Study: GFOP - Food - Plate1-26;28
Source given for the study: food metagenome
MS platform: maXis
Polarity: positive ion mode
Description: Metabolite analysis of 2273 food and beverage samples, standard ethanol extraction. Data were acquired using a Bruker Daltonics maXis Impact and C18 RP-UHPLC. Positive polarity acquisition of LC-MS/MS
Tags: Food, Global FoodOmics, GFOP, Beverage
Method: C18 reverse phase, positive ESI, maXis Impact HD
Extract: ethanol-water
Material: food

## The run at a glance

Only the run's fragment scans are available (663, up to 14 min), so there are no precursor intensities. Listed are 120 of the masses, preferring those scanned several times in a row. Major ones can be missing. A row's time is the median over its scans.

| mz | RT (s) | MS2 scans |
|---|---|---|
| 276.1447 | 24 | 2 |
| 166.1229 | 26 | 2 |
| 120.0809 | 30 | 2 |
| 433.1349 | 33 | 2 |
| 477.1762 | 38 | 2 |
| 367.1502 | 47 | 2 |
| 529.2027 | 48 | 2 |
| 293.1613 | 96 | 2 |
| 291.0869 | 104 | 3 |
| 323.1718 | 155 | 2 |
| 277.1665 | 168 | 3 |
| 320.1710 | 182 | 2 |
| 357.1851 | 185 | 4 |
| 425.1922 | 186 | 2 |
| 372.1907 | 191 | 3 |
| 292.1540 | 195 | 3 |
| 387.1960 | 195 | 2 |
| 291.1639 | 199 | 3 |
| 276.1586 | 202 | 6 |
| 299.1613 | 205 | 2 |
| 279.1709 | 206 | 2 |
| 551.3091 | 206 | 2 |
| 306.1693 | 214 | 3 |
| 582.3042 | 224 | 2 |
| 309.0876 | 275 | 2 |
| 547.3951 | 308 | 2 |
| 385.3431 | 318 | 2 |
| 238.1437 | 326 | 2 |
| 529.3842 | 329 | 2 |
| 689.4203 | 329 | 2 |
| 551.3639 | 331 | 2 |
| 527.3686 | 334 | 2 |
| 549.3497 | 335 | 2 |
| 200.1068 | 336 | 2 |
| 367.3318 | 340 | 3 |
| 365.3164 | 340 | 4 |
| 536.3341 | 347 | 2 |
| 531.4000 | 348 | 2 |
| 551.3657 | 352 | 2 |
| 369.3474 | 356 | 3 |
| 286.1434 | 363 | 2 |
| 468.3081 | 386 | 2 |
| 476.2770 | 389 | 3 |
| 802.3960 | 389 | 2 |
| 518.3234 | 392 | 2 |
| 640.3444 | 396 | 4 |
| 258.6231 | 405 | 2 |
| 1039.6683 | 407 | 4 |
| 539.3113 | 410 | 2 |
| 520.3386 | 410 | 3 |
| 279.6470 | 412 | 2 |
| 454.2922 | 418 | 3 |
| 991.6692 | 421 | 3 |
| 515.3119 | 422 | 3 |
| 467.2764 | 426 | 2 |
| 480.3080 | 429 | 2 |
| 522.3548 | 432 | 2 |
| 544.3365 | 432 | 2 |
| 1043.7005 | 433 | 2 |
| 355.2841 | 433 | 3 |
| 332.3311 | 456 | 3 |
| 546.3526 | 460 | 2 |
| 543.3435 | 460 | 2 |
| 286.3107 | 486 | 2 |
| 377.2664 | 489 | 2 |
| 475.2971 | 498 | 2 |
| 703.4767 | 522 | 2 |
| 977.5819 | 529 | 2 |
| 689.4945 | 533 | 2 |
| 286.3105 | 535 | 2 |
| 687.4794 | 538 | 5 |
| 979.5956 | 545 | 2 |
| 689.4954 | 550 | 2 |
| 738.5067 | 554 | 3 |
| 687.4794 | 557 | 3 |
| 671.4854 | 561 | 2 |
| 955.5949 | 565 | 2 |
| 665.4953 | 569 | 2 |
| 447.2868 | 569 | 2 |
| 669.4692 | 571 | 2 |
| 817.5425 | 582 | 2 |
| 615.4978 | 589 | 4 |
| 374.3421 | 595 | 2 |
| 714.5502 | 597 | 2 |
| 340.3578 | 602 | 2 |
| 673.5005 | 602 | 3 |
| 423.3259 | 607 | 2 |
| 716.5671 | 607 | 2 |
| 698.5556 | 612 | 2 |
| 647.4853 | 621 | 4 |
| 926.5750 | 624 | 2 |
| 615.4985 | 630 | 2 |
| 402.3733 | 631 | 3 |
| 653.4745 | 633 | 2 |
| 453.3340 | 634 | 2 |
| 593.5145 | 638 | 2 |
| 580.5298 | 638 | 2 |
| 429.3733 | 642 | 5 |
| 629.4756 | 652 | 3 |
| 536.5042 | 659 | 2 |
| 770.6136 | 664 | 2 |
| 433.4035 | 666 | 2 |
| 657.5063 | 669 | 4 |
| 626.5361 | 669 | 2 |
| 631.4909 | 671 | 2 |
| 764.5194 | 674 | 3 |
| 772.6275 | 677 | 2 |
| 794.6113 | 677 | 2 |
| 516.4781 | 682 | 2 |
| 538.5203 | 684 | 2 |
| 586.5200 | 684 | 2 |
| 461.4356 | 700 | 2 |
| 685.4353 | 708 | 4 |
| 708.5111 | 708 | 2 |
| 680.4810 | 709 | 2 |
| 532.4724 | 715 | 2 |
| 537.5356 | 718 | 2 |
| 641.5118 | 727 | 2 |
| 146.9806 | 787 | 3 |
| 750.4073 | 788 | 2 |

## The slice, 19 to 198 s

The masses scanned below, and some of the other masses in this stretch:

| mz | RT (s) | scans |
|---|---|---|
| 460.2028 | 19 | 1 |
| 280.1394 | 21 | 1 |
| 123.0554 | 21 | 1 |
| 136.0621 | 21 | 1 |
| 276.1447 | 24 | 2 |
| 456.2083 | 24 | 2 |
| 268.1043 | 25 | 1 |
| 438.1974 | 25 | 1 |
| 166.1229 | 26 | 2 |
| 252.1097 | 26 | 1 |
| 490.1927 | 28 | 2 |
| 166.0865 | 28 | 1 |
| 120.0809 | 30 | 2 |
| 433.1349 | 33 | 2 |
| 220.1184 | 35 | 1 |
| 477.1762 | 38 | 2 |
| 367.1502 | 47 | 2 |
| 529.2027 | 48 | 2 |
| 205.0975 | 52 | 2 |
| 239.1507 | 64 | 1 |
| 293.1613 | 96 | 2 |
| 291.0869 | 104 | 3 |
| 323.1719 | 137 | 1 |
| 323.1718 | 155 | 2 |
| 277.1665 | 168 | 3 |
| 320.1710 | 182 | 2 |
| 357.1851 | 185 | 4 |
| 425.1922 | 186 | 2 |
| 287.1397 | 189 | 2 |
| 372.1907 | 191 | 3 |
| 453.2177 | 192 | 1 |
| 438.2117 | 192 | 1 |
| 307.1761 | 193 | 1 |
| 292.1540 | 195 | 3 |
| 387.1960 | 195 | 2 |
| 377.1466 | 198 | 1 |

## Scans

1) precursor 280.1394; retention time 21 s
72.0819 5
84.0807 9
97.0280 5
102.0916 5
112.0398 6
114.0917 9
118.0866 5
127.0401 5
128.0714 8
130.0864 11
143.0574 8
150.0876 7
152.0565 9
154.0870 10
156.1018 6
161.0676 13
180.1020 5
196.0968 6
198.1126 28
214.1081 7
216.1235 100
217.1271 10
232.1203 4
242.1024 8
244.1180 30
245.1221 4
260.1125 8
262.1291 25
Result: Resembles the [M+H]+ spectrum of a known compound (CC(C)(C)C(N)C(=O)OCC(=O)C(O)C(O)C(O)CO, m/z 294.1547); the precursor differs by -CH2. Ion C11H22NO7+, neutral C11H21NO7. The formula is firmer than the structure.
Assigned peaks: 84.0807 C5H10N+; 97.0280 C5H5O2+; 102.0916 C5H12NO+; 114.0917 C6H12NO+; 118.0866 C5H12NO2+; 130.0864 C6H12NO2+; 154.0870 C8H12NO2+; 156.1018 C8H14NO2+; 196.0968 C10H14NO3+; 198.1126 C10H16NO3+; 216.1235 C10H18NO4+; 244.1180 C11H18NO5+; 262.1291 C11H20NO6+

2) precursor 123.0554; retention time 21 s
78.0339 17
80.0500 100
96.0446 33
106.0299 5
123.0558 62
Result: [M+H]+ of C6H6N2O: Nicotinamide, NC(=O)c1cccnc1. (p = 0.90). Class: Pyridines and derivatives.
Ranked candidates for C6H6N2O [M+H]+: 90% Nicotinamide, NC(=O)c1cccnc1; 10% something else
Assigned peaks: 78.0339 C5H4N+; 80.0500 C5H6N+; 96.0446 C5H6NO+; 123.0558 C6H7N2O+ precursor

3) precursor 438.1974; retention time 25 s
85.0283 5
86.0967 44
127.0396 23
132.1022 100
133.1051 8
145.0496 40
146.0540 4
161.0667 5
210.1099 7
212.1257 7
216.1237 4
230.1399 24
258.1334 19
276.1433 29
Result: The ion is C18H32NO11+. (p = 0.97).
Assigned peaks: 85.0283 C4H5O2+; 86.0967 C5H12N+; 127.0396 C6H7O3+; 132.1022 C6H14NO2+; 145.0496 C6H9O4+; 216.1237 C10H18NO4+; 230.1399 C11H20NO4+; 258.1334 C12H20NO5+; 276.1433 C12H22NO6+

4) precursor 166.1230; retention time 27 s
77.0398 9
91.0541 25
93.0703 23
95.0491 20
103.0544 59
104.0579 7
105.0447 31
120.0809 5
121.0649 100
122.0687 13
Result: The ion is C10H16NO+. (p = 1.00).
Assigned peaks: 91.0541 C7H7+; 93.0703 C7H9+; 95.0491 C6H7O+; 103.0544 C8H7+; 120.0809 C8H10N+; 121.0649 C8H9O+

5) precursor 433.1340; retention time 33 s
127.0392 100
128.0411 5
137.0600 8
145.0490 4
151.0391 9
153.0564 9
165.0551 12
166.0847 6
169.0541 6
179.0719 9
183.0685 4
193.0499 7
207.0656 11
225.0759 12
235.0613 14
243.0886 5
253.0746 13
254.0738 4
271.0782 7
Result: The ion is C18H25O12+. (p = 0.98).
Assigned peaks: 127.0392 C6H7O3+; 137.0600 C8H9O2+; 145.0490 C6H9O4+; 151.0391 C8H7O3+; 165.0551 C9H9O3+; 193.0499 C10H9O4+; 207.0656 C11H11O4+; 225.0759 C11H13O5+; 235.0613 C12H11O5+

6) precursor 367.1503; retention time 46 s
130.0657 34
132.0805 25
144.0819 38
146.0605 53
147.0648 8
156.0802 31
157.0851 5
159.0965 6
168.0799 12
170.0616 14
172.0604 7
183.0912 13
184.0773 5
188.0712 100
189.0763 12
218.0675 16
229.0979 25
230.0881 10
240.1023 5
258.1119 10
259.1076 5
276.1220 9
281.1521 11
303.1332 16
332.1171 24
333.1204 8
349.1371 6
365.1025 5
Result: [M+H]+ of C17H22N2O7, probably 1-beta-D-Glucopyranosyl-L-tryptophan, NC(Cc1cn(C2OC(CO)C(O)C(O)C2O)c2ccccc12)C(=O)O. (p = 0.70). Class: Nucleoside and nucleotide analogues.
Ranked candidates for C17H22N2O7 [M+H]+: 70% 1-beta-D-Glucopyranosyl-L-tryptophan, NC(Cc1cn(C2OC(CO)C(O)C(O)C2O)c2ccccc12)C(=O)O; 9% Tryptophan 2-C-mannoside, NC(Cc1c(C2OC(CO)C(O)C(O)C2O)[nH]c2ccccc12)C(=O)O; 21% something else
Assigned peaks: 130.0657 C9H8N+ indolylmethyl (quinolinium); 132.0805 C9H10N+; 146.0605 C9H8NO+; 156.0802 C11H10N+; 168.0799 C12H10N+; 172.0604 C7H10NO4+; 183.0912 C12H11N2+; 188.0712 C11H10NO2+; 218.0675 C11H10N2O3+•; 229.0979 C13H13N2O2+; 240.1023 C15H14NO2+; 258.1119 C15H16NO3+; 259.1076 C14H15N2O3+; 276.1220 C15H18NO4+; 303.1332 C16H19N2O4+

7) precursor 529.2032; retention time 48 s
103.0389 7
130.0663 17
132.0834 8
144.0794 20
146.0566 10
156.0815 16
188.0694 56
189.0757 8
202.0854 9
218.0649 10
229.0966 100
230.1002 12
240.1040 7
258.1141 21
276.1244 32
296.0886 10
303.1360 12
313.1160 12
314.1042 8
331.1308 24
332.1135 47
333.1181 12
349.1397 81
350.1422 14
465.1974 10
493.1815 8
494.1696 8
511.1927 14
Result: Ion C23H33N2O12+, likely [M+H]+ of C23H32N2O12; structure open. (p = 0.99).
Assigned peaks: 103.0389 C4H7O3+; 156.0815 C11H10N+; 202.0854 C12H12NO2+; 218.0649 C8H12NO6+; 229.0966 C13H13N2O2+; 258.1141 C18H14N2+•; 276.1244 C15H18NO4+; 296.0886 C14H16O7+•; 313.1160 C14H19NO7+•; 331.1308 C17H19N2O5+; 332.1135 C17H18NO6+; 349.1397 C17H21N2O6+; 493.1815 C23H29N2O10+; 511.1927 C23H31N2O11+

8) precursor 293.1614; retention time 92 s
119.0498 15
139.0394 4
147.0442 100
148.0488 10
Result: Ion C14H21N4O3+, likely [M+H]+ of C14H20N4O3; structure open. (p = 0.96). Class: Cinnamic acids and derivatives.
Ranked candidates for C14H20N4O3 [M+H]+: 23% N=C(N)NCC(O)CCNC(=O)C=Cc1ccc(O)cc1; 4% NC(N)=NCCC(O)CNC(=O)C=Cc1ccc(O)cc1; 73% something else
Assigned peaks: 119.0498 C8H7O+; 139.0394 C7H7O3+; 147.0442 C9H7O2+

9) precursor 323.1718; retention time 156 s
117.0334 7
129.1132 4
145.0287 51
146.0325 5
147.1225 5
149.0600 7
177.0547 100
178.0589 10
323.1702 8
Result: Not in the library, but it fragments like Feruloyl agmatine (COc1cc(C=CC(=O)NCCCCN=C(N)N)ccc1O) offset by +15.9949 = +O. Formula C15H22N4O4, [M+H]+. Suggests an extra oxygen (hydroxylated or oxidized form). The link is tentative.
Assigned peaks: 117.0334 C8H5O+; 145.0287 C9H5O2+; 149.0600 C9H9O2+; 177.0547 C10H9O3+; 323.1702 C15H23N4O4+ precursor

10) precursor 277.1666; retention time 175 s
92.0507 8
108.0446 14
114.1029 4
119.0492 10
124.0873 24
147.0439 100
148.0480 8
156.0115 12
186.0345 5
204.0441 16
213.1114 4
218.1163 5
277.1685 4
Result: C14H20N4O2, [M+H]+: Coumaroyl agmatine or an isomer (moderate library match). NC(N)=NCCCCNC(=O)C=Cc1ccc(O)cc1.
Assigned peaks: 114.1029 C5H12N3+; 119.0492 C8H7O+; 147.0439 C9H7O2+; 277.1685 C14H21N4O2+ precursor

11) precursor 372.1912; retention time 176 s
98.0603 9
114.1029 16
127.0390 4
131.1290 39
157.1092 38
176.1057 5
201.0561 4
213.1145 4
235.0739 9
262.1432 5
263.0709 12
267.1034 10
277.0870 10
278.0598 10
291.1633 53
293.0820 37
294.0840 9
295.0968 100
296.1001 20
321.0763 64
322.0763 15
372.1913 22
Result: Small ions: 131.1290 C5H15N4+, 98.0603 C5H8NO+.

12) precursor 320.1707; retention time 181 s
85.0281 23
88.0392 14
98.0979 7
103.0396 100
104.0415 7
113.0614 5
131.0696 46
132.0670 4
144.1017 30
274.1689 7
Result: Ion C14H26NO7+, likely [M+H]+ of C14H25NO7; structure open. (p = 0.97).
Assigned peaks: 85.0281 C4H5O2+; 88.0392 C3H6NO2+; 103.0396 C4H7O3+; 131.0696 C6H11O3+; 144.1017 C7H14NO2+

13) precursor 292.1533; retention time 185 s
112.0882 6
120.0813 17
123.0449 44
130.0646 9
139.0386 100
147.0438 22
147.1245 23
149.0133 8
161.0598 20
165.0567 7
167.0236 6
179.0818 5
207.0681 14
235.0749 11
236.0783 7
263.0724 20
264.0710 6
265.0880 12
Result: Tentatively COc1cc(C(=O)OC2CC3CCC(C2)N3C)ccc1O or a related isomer (C16H21NO4, [M+H]+). A better scan would help confirm this. (p = 0.52).
Ranked candidates for C16H21NO4 [M+H]+: 27% COc1cc(C(=O)OC2CC3CCC(C2)N3C)ccc1O; 73% something else
Assigned peaks: 120.0813 C8H10N+; 123.0449 C7H7O2+; 130.0646 C9H8N+; 139.0386 C7H7O3+; 147.0438 C9H7O2+; 161.0598 C10H9O2+

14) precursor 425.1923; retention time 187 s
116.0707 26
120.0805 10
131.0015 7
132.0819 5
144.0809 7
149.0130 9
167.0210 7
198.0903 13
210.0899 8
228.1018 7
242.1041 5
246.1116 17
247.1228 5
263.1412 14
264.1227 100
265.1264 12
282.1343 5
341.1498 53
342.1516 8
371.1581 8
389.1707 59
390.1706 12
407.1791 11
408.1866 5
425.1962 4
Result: Ion C20H29N2O8+, likely [M+H]+ of C20H28N2O8; structure open. (p = 0.98). Class: Carboxylic acids and derivatives.
Ranked candidates for C20H28N2O8 [M+H]+: 19% O=C(CNC(Cc1ccccc1)C(=O)N1CCCC1C(=O)O)C(O)C(O)C(O)CO (in silico); 4% O=C(O)C1CCCN1C(=O)C(Cc1ccccc1)NCC1(O)OC(CO)C(O)C1O (in silico); 77% something else
Assigned peaks: 116.0707 C5H10NO2+; 120.0805 C8H10N+; 144.0809 C10H10N+; 198.0903 C13H12NO+; 228.1018 C14H14NO2+; 246.1116 C14H16NO3+; 247.1228 C17H15N2+; 264.1227 C14H18NO4+; 282.1343 C14H20NO5+; 341.1498 C19H21N2O4+; 389.1707 C20H25N2O6+; 407.1791 C20H27N2O7+; 425.1962 C20H29N2O8+ precursor

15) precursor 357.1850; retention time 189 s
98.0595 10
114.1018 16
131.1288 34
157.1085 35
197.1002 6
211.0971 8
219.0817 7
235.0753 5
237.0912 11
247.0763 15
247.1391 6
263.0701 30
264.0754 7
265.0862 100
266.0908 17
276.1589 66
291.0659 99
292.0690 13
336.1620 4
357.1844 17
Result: Small ions: 131.1288 C5H15N4+, 114.1018 C5H12N3+.

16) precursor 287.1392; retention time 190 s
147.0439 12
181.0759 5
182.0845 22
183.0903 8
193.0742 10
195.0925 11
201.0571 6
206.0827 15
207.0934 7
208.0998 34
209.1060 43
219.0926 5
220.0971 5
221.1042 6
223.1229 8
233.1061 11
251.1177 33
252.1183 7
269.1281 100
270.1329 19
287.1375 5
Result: Ion C16H19N2O3+, likely [M+H]+ of C16H18N2O3; structure open. (p = 1.00). Class: Harmala alkaloids.
Ranked candidates for C16H18N2O3 [M+H]+: 7% 5-(9H-pyrido[3,4-b]indol-1-yl)pentane-1,2,5-triol, OCC(O)CCC(O)c1nccc2c1[nH]c1ccccc12 (in silico); 5% CC(C(O)CO)C(O)c1nccc2c1[nH]c1ccccc12 (in silico); 3% OCC(O)C(O)CCc1nccc2c1[nH]c1ccccc12 (in silico); 85% something else
Assigned peaks: 147.0439 C9H7O2+; 181.0759 C12H9N2+; 182.0845 C12H10N2+•; 195.0925 C13H11N2+; 206.0827 C14H10N2+•; 208.0998 C14H12N2+•; 219.0926 C15H11N2+; 220.0971 C12H14NO3+; 223.1229 C15H15N2+; 233.1061 C16H13N2+; 251.1177 C16H15N2O+; 269.1281 C16H17N2O2+; 287.1375 C16H19N2O3+ precursor

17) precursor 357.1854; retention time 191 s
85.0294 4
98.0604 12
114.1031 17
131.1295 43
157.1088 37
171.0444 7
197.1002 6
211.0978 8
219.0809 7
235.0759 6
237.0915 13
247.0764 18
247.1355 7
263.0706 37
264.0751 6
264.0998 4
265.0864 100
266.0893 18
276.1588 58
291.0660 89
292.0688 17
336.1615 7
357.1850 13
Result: Small ions: 131.1295 C5H15N4+, 98.0604 C5H8NO+.

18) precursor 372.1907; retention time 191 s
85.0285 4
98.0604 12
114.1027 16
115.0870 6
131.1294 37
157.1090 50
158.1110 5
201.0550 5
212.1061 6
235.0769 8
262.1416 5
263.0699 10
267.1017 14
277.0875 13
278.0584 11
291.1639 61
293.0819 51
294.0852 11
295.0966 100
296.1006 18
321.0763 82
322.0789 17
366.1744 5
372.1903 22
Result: Small ions: 131.1294 C5H15N4+, 115.0870 C5H11N2O+, 98.0604 C5H8NO+.

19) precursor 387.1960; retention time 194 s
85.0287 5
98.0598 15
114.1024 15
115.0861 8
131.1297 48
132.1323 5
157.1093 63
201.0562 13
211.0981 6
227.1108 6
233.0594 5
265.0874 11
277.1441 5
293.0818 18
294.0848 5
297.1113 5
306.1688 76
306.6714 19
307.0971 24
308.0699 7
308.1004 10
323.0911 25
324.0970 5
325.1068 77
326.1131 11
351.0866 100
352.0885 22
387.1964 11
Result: Small ions: 131.1297 C5H15N4+, 115.0861 C5H11N2O+, 114.1024 C5H12N3+.

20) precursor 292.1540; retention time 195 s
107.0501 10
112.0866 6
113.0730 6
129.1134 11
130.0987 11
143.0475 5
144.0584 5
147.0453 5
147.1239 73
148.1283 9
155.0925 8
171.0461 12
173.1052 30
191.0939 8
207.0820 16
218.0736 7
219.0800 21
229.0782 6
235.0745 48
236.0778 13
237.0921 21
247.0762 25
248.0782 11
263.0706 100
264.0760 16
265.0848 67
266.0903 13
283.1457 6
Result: Ion formula probably C16H22NO4+. A better scan would help confirm this. Some main peaks are unassigned, so the spectrum may be mixed.

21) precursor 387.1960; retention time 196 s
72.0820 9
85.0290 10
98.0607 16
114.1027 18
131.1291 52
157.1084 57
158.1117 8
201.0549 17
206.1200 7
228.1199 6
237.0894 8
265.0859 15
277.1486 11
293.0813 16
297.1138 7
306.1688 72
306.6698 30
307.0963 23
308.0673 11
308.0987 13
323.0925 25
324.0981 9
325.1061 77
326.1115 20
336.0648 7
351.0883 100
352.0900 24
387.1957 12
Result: Small ions: 131.1291 C5H15N4+, 98.0607 C5H8NO+, 85.0290 C4H5O2+.

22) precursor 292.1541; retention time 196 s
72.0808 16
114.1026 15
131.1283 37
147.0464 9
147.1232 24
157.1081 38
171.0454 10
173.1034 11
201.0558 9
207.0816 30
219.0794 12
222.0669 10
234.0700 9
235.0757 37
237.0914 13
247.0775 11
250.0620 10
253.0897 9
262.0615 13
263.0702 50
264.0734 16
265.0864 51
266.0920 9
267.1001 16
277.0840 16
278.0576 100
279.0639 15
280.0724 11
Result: Ion formula probably C16H22NO4+. A better scan would help confirm this. Some main peaks are unassigned, so the spectrum may be mixed.

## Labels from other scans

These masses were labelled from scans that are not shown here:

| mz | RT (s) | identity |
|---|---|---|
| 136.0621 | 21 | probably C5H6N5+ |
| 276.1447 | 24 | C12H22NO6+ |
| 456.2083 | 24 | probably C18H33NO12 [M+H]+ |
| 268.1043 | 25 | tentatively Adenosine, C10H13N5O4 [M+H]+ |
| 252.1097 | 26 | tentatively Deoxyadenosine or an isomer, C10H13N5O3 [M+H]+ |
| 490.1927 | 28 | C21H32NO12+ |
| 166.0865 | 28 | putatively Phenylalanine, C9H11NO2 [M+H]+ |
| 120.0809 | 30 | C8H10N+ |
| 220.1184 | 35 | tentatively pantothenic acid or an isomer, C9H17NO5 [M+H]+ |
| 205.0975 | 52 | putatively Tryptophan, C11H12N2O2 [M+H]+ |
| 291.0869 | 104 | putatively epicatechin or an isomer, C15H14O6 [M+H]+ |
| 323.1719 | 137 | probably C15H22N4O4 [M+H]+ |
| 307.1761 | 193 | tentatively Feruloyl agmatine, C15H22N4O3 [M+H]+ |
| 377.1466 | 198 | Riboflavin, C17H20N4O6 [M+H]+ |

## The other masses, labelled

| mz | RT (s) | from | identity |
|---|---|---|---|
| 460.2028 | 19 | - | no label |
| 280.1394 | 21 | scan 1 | probably C11H21NO7 [M+H]+ |
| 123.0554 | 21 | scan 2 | Nicotinamide, C6H6N2O [M+H]+ |
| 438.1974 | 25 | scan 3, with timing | probably [M+H-H2O]+ of the molecule that gives 456.2083 (C18H33NO12) |
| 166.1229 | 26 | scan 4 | C10H16NO+ |
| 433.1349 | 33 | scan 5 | C18H25O12+ |
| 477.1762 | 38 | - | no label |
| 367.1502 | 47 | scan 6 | likely 1-beta-D-Glucopyranosyl-L-tryptophan, C17H22N2O7 [M+H]+ |
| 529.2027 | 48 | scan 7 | probably C23H32N2O12 [M+H]+ |
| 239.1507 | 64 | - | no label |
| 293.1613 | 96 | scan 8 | probably C14H20N4O3 [M+H]+ |
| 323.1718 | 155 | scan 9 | probably C15H22N4O4 [M+H]+ |
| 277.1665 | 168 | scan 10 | tentatively Coumaroyl agmatine or an isomer, C14H20N4O2 [M+H]+ |
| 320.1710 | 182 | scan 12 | probably C14H25NO7 [M+H]+ |
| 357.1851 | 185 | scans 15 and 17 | no label |
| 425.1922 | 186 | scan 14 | probably C20H28N2O8 [M+H]+ |
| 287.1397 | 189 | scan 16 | probably C16H18N2O3 [M+H]+ |
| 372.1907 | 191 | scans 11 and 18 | no label |
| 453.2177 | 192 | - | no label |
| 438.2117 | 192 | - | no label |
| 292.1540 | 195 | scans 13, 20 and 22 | tentatively COc1cc(C(=O)OC2CC3CCC(C2)N3C)ccc1O or an isomer, C16H21NO4 [M+H]+ |
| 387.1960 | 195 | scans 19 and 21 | no label |

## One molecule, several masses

- At 24 s, 2 masses probably come from one molecule, C18H33NO12: 456.2083 [M+H]+ and 438.1974 [M+H-H2O]+.